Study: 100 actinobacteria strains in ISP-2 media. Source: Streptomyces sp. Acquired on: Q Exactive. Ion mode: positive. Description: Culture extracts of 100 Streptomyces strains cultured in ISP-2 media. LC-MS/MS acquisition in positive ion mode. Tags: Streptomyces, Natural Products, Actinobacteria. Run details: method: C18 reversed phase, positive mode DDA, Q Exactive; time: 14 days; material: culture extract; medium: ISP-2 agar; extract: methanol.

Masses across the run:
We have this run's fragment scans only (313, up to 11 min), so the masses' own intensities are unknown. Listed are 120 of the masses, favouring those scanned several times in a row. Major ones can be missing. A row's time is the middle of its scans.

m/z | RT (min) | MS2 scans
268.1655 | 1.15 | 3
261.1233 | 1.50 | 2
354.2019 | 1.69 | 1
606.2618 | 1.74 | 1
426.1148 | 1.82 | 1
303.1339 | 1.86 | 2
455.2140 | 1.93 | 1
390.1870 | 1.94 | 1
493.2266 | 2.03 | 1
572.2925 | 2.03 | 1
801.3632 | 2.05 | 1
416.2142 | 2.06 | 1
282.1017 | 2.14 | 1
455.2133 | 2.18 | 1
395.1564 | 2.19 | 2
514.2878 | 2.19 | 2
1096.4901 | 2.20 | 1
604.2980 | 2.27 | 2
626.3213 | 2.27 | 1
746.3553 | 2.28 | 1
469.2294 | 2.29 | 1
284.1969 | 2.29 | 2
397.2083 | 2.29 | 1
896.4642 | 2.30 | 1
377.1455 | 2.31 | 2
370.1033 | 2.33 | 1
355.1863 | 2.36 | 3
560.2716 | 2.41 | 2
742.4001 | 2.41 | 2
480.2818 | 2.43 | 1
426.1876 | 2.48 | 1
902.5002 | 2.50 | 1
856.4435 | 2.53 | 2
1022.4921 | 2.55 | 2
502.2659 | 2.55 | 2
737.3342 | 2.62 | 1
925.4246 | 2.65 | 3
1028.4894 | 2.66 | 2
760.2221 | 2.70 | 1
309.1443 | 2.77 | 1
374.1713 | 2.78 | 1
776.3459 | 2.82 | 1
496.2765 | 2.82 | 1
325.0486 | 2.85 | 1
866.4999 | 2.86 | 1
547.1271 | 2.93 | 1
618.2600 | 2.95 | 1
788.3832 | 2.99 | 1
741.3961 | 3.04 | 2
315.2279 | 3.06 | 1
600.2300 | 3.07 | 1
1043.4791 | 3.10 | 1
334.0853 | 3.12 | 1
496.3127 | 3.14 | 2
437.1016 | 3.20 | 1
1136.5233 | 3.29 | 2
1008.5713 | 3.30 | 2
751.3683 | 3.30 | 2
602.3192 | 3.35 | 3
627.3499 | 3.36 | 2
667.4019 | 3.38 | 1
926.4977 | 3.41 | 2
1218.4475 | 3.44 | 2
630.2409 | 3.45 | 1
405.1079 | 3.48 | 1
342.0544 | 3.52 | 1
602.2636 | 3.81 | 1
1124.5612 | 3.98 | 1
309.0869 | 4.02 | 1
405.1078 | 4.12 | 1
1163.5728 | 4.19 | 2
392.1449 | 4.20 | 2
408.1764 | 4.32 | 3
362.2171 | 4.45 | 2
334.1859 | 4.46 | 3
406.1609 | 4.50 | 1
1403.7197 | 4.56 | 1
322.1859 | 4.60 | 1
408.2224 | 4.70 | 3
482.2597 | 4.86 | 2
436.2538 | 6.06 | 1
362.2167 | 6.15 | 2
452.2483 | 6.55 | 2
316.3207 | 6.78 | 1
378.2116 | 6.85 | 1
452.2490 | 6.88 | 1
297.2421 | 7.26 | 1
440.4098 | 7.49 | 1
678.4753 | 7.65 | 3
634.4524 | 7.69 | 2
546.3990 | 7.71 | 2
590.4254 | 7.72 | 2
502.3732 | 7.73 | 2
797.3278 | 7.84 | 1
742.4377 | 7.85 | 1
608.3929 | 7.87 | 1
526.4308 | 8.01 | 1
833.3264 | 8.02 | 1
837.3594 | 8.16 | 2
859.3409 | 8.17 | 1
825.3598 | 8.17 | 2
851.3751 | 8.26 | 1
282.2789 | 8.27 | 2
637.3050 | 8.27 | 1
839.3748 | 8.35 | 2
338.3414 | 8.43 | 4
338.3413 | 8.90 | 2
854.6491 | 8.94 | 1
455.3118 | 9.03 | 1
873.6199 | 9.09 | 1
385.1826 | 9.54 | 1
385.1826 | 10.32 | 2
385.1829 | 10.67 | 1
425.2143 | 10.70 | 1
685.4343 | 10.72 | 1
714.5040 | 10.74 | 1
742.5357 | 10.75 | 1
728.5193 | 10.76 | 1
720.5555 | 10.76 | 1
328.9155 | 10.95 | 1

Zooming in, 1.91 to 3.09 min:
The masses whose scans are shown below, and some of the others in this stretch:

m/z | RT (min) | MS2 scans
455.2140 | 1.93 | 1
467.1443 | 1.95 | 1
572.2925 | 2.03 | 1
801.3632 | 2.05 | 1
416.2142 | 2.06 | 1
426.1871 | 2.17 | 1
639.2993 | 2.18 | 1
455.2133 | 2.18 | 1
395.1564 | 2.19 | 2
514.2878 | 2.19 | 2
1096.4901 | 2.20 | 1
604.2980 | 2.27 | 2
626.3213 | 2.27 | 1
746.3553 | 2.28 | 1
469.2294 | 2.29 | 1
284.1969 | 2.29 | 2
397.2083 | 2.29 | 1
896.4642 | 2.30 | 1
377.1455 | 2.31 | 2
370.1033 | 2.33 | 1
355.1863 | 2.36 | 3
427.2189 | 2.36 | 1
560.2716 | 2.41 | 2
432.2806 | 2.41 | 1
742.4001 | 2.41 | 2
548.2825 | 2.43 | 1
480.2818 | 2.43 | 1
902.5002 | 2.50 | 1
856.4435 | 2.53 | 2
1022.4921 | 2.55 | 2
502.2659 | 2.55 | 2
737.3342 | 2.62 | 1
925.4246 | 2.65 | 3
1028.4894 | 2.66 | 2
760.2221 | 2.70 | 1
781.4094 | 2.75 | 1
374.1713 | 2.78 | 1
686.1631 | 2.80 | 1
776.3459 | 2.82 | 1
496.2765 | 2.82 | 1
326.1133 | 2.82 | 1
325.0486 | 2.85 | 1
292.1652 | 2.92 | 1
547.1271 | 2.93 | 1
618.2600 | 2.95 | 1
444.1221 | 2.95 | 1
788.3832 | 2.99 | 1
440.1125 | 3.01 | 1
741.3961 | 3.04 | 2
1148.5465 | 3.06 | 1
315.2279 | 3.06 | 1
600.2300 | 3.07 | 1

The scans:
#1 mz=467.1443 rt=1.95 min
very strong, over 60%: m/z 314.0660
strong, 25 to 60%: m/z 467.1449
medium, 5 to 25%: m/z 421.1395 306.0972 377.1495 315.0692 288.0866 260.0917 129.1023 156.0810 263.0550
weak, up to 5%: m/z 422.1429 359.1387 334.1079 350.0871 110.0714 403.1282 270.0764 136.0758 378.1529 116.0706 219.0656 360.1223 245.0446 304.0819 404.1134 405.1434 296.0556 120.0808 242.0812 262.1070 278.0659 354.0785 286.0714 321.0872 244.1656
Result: Mass differences fit CH2O2 to 421.1395. Ranked ion formulas (unconfirmed): C24H23N2O8+, score 0.78; C16H27N4O10S+, score 0.09. Assuming C24H23N2O8+: peaks explained: 421.1395 C23H21N2O6+, 377.1495 C22H21N2O4+, 314.0660 C16H12NO6+, 306.0972 C15H16NO6+, 288.0866 C15H14NO5+, 263.0550 C13H11O6+, 260.0917 C14H14NO4+, 156.0810 C11H10N+, 129.1023 C6H13N2O+. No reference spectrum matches.

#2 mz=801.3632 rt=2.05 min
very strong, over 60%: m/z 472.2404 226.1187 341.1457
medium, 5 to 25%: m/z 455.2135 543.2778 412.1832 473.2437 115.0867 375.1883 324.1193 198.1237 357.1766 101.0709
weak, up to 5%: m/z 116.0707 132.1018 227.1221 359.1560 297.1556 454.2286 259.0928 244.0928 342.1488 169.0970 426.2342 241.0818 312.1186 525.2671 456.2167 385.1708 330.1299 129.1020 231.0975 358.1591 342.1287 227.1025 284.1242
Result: Small ions: 115.0867 C5H11N2O+, 101.0709 C4H9N2O+. No confident formula. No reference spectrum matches.

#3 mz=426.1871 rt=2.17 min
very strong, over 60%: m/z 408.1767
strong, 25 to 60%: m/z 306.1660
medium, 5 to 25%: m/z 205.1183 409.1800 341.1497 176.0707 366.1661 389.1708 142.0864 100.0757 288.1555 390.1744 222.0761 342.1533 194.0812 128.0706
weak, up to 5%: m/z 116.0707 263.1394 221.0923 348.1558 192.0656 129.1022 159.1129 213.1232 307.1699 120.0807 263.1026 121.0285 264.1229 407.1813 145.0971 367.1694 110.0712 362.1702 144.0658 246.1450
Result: Mass differences fit H2O to 408.1767. Ranked ion formulas (unconfirmed): C19H28N3O8+, score 0.74; C17H33NO9P+, score 0.19. Top candidate: [M+H]+ of C19H27N3O8. Assuming C19H28N3O8+: fragment formulas: 408.1767 C19H26N3O7+, 366.1661 C17H24N3O6+, 306.1660 C12H24N3O6+, 288.1555 C12H22N3O5+, 222.0761 C11H12NO4+, 205.1183 C8H17N2O4+, 194.0812 C10H12NO3+, 176.0707 C10H10NO2+, 142.0864 C7H12NO2+, 128.0706 C6H10NO2+, 100.0757 C5H10NO+. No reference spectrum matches.

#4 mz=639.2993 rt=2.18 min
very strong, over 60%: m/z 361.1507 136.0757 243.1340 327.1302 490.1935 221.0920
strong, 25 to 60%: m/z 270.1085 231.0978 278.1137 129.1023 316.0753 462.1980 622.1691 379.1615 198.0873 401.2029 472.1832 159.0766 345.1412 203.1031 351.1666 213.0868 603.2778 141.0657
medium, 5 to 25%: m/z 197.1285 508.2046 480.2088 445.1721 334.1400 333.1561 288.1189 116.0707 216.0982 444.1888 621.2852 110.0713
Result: Mass differences fit 2 H2O to 603.2778. Small ions: 159.0766 C6H11N2O3+, 141.0657 C6H9N2O2+, 136.0757 C8H10NO+, 129.1023 C6H13N2O+, 116.0707 C5H10NO2+, 110.0713 C5H8N3+. Often a marker: 136.0757 (tyrosine immonium), 110.0713 (histidine immonium); isomers are possible. No confident formula. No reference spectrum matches.

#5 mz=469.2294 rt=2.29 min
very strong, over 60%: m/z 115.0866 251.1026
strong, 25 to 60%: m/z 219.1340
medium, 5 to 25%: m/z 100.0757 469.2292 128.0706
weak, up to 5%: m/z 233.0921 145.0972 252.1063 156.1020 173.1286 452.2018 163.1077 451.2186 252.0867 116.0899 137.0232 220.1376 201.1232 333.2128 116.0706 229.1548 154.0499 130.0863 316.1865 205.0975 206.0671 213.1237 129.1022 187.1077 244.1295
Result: Likely formula C21H32N4O8 ([M+H]+, ion C21H33N4O8+). Confidence 1.00. Likely class: Carboxylic acids and derivatives.
Peak assignments: 100.0757: C5H10NO+; 115.0866: C5H11N2O+; 128.0706: C6H10NO2+; 145.0972: C6H13N2O2+; 156.1020: C8H14NO2+; 219.1340: C9H19N2O4+; 233.0921: C12H13N2O3+; 251.1026: C12H15N2O4+; 469.2292: precursor

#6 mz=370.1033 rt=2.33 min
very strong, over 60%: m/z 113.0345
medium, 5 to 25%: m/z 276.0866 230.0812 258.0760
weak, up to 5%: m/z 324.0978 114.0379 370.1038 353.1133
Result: Ranked ion formulas (unconfirmed): C18H16N3O6+, score 0.63; C16H18F2N3O3S+, score 0.33. Top candidate: [M+H]+ of C18H15N3O6. Assuming C18H16N3O6+: fragments: 276.0866 C14H14NO5+, 258.0760 C14H12NO4+, 230.0812 C13H12NO3+, 113.0345 C4H5N2O2+. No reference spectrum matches.

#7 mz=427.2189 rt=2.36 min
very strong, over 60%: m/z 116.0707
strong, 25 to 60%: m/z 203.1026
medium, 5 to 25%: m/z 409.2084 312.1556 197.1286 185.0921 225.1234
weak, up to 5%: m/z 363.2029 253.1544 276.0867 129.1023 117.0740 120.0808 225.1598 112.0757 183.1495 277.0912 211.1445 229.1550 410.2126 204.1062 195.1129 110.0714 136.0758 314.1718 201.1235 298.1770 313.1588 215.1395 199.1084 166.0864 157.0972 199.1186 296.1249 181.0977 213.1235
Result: Likely formula C19H30N4O7 ([M+H]+, ion C19H31N4O7+). Confidence 0.98. Likely class: Polypeptides.
Peak assignments: 116.0707: C5H10NO2+; 185.0921: C8H13N2O3+; 197.1286: C10H17N2O2+; 203.1026: C8H15N2O4+; 225.1234: C11H17N2O3+; 312.1556: C14H22N3O5+; 363.2029: C18H27N4O4+ (loss of CH2O2 + H2O); 409.2084: C19H29N4O6+ (loss of H2O)
Structure candidates for C19H30N4O7 [M+H]+, most likely first: CC(C)CC(NC(=O)C1CCC(=O)N1)C(=O)NC(CO)C(=O)N1CCCC1C(=O)O (in silico) (7%); CCC(C)C(NC(=O)C1CCC(=O)N1)C(=O)NC(CO)C(=O)N1CCCC1C(=O)O (in silico) (7%); something else (86%)

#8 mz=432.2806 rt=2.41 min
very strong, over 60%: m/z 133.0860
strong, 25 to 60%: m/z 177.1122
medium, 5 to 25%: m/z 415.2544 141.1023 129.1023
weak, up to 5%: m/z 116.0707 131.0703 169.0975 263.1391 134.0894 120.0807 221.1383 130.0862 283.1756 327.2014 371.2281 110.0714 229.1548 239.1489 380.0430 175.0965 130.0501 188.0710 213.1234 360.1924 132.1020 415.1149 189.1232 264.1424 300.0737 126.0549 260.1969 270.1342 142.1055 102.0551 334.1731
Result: Likely Nonaethylene glycol, OCCOCCOCCOCCOCCOCCOCCOCCOCCO (C18H38O10, [M+NH4]+). Confidence 0.89.
Peak assignments: 131.0703: C6H11O3+; 133.0860: C6H13O3+ from *CCOCCOCCO; 177.1122: C8H17O4+ from *CCOCCOCCOCCO; 415.2544: C18H39O10+ (loss of NH3)
Structure candidates for C18H38O10 [M+NH4]+, most likely first: Nonaethylene glycol, OCCOCCOCCOCCOCCOCCOCCOCCOCCO (89%); something else (11%)

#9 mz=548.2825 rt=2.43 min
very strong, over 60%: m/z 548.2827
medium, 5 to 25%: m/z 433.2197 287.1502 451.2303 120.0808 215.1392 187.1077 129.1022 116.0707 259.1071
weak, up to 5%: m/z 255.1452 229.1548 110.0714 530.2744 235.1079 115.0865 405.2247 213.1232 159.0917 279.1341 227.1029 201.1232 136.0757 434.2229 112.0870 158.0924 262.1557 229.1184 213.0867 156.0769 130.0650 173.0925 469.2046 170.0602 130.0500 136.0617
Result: Small ions: 159.0917 C10H11N2+, 158.0924 C6H12N3O2+, 130.0650 C9H8N+, 130.0500 C5H8NO3+, 120.0808 C8H10N+, 116.0707 C5H10NO2+, 115.0865 C5H11N2O+. Often a marker: 159.0917 (tryptophan immonium), 120.0808 (phenylalanine immonium); isomers are possible. Ranked ion formulas (unconfirmed): C24H42N3O11+, score 0.12; C25H38N7O7+, score 0.08. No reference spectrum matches.

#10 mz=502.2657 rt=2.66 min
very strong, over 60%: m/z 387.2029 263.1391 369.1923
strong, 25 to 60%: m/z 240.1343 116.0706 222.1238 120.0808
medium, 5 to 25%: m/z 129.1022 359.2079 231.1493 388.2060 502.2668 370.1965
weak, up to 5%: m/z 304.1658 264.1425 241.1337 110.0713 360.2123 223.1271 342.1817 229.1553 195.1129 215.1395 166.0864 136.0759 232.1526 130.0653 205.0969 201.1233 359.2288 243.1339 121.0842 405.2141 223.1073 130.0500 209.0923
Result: Likely formula C25H35N5O6 ([M+H]+, ion C25H36N5O6+). Confidence 0.90.
Peak assignments: 116.0706: C5H10NO2+; 120.0808: C8H10N+; 129.1022: C6H13N2O+; 222.1238: C11H16N3O2+; 231.1493: C14H19N2O+; 240.1343: C11H18N3O3+; 263.1391: C14H19N2O3+; 304.1658: C16H22N3O3+; 359.2079: C19H27N4O3+; 369.1923: C20H25N4O3+; 387.2029: C20H27N4O4+; 502.2668: precursor
Structure candidates for C25H35N5O6 [M+H]+, most likely first: NCCCCC(NC(=O)C1CCC(=O)N1)C(=O)NC(Cc1ccccc1)C(=O)N1CCCC1C(=O)O (in silico) (20%); something else (80%)

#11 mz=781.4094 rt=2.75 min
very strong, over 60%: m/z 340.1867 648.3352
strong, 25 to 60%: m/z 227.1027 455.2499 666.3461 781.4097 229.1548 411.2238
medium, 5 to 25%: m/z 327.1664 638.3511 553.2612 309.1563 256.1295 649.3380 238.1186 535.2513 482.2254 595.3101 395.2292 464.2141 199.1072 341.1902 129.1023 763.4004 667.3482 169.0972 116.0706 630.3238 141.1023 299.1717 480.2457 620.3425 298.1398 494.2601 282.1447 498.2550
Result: Small ions: 141.1023 C7H13N2O+, 129.1023 C6H13N2O+, 116.0706 C5H10NO2+. No confident formula. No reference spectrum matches.

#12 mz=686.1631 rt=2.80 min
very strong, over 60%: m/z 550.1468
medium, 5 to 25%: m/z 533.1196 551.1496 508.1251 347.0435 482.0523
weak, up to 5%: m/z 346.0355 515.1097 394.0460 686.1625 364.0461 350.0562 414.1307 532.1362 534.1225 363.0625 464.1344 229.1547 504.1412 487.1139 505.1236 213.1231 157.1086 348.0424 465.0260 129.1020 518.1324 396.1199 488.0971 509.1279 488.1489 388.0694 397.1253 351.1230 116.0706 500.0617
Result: Formula only (level 4): ion C20H37N3O21P+; adduct uncertain.
Peak assignments: 347.0435: C15H12N2O6P+; 394.0460: C9H16NO16+; 686.1625: precursor

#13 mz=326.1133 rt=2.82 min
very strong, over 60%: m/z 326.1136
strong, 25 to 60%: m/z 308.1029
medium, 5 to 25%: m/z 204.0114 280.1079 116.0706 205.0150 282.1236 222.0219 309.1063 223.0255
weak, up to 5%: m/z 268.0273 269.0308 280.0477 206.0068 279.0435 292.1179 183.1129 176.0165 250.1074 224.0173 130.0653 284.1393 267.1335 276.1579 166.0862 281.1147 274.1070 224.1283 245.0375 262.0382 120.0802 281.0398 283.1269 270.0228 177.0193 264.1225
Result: Likely formula C17H15N3O4 ([M+H]+, ion C17H16N3O4+). Confidence 0.84.
Peak assignments: 116.0706: C5H10NO2+; 280.1079: C16H14N3O2+ (loss of CH2O2); 282.1236: C16H16N3O2+ (loss of CO2); 308.1029: C17H14N3O3+ (loss of H2O); 326.1136: precursor

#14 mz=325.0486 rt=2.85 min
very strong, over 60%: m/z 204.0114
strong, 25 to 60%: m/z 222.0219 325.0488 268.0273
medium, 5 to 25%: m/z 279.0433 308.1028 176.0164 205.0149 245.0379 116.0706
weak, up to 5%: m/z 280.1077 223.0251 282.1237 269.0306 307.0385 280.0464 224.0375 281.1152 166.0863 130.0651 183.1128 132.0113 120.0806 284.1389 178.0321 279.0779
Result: Likely formula C13H12N2O6S ([M+H]+, ion C13H13N2O6S+). Confidence 0.94.
Peak assignments: 176.0164: C9H6NOS+; 204.0114: C10H6NO2S+; 222.0219: C10H8NO3S+; 245.0379: C12H9N2O2S+ (loss of CH4O4); 268.0273: C11H10NO5S+ (loss of C2H3NO); 279.0433: C12H11N2O4S+ (loss of CH2O2); 325.0488: precursor

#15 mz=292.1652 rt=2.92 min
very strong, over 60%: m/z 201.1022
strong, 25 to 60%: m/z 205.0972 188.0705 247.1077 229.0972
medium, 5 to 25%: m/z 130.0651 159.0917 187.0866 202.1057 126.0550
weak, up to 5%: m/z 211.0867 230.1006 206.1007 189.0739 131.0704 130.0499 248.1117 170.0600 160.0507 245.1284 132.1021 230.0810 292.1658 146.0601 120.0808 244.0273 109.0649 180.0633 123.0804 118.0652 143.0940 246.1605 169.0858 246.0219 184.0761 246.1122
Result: Likely formula C15H18N2O3 ([M+NH4]+, ion C15H22N3O3+). Confidence 0.87. Likely class: Carboxylic acids and derivatives.
Peak assignments: 126.0550: C6H8NO2+; 130.0651: C9H8N+; 159.0917: C10H11N2+; 187.0866: C11H11N2O+; 188.0705: C11H10NO2+; 201.1022: C12H13N2O+ (loss of C3H9NO2); 205.0972: C11H13N2O2+ (loss of C4H9NO); 229.0972: C13H13N2O2+; 247.1077: C13H15N2O3+ (loss of C2H7N); 292.1658: precursor
Structure candidates for C15H18N2O3 [M+NH4]+, most likely first: 3-(1H-indol-3-yl)-2-(2-methylpropanamido)propanoic acid, CC(C)C(=O)NC(Cc1c[nH]c2ccccc12)C(=O)O (13%); ethyl (2S)-2-acetamido-3-(1H-indol-3-yl)propanoate, CCOC(=O)C(Cc1c[nH]c2ccccc12)NC(C)=O (7%); C4:0 N-Acyl Tryptophan, CCCC(=O)NC(Cc1c[nH]c2ccccc12)C(=O)O (in silico) (6%); something else (74%)

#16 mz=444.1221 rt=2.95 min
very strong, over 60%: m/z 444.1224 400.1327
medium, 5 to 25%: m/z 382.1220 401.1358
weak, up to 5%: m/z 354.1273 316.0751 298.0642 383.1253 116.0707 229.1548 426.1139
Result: Mass differences fit CO2 to 400.1327. Ranked ion formulas (unconfirmed): C21H22N3O6S+, score 0.64. Top candidate: [M+H]+ of C21H21N3O6S. Assuming C21H22N3O6S+: fragments: 400.1327 C20H22N3O4S+, 382.1220 C20H20N3O3S+, 354.1273 C19H20N3O2S+. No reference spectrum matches.

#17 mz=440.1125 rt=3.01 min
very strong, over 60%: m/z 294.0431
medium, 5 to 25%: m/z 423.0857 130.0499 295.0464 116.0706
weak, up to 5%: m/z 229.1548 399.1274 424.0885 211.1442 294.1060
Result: Mass differences fit NH3 to 423.0857. Ranked ion formulas (unconfirmed): C18H22N3O8S+, score 0.81; C20H24Cl2N3O4+, score 0.11. Assuming C18H22N3O8S+: fragments: 423.0857 C18H19N2O8S+, 294.0431 C13H12NO5S+, 130.0499 C5H8NO3+, 116.0706 C5H10NO2+. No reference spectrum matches.

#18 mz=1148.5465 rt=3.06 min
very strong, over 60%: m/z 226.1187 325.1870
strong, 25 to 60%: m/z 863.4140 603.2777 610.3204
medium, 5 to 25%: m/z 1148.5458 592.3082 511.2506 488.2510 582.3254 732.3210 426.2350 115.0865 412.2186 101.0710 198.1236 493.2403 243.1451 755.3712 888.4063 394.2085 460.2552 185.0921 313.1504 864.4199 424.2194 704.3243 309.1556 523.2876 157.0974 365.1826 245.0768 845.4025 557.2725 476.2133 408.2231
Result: Small ions: 157.0974 C7H13N2O2+, 115.0865 C5H11N2O+, 101.0710 C4H9N2O+. No confident formula. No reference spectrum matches.

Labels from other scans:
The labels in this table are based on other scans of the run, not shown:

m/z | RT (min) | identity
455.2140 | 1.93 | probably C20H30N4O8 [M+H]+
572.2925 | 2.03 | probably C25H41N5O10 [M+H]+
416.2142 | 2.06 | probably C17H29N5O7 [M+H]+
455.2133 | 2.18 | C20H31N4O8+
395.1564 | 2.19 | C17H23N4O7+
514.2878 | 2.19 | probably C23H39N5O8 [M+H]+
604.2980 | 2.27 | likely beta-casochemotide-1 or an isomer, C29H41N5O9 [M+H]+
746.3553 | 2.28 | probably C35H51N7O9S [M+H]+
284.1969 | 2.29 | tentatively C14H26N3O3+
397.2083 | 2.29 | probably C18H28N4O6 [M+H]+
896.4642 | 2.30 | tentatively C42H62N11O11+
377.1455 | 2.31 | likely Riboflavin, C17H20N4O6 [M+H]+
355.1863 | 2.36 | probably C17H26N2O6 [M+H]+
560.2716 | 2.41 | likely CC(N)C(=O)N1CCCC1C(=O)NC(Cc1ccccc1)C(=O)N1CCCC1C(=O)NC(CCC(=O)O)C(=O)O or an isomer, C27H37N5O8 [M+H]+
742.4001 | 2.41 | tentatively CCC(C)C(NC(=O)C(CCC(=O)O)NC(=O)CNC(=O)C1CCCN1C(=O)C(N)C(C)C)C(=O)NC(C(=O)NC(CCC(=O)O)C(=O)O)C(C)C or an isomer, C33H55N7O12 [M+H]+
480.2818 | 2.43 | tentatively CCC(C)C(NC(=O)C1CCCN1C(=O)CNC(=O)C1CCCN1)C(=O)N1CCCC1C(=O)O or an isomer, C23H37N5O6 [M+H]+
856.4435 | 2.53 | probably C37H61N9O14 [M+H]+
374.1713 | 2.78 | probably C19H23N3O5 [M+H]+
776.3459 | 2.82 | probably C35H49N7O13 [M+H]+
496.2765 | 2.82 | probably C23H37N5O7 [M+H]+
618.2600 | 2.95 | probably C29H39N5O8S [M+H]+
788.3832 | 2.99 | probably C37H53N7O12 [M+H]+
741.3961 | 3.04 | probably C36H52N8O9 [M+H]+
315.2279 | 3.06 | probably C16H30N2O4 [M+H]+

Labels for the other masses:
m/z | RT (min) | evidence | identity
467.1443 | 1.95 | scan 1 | unknown
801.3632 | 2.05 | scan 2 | unknown
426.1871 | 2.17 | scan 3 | unknown
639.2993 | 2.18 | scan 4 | unknown
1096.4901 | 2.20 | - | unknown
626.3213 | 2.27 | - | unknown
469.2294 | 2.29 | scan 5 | probably C21H32N4O8 [M+H]+
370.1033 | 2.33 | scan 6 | unknown
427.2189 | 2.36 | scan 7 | probably C19H30N4O7 [M+H]+
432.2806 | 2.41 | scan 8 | likely Nonaethylene glycol, C18H38O10 [M+NH4]+, usually a lab contaminant
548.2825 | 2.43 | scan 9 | unknown
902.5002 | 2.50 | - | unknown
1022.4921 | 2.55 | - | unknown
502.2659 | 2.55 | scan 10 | probably C25H35N5O6 [M+H]+
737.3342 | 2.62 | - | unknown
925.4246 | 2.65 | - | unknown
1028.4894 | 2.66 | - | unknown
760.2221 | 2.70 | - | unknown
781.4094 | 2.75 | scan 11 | unknown
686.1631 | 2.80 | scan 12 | C20H37N3O21P+
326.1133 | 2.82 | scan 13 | probably C17H15N3O4 [M+H]+
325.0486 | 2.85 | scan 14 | probably C13H12N2O6S [M+H]+
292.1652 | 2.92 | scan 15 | probably C15H18N2O3 [M+NH4]+
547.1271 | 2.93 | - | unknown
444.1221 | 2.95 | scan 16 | unknown
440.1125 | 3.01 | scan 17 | unknown
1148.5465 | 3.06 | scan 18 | unknown
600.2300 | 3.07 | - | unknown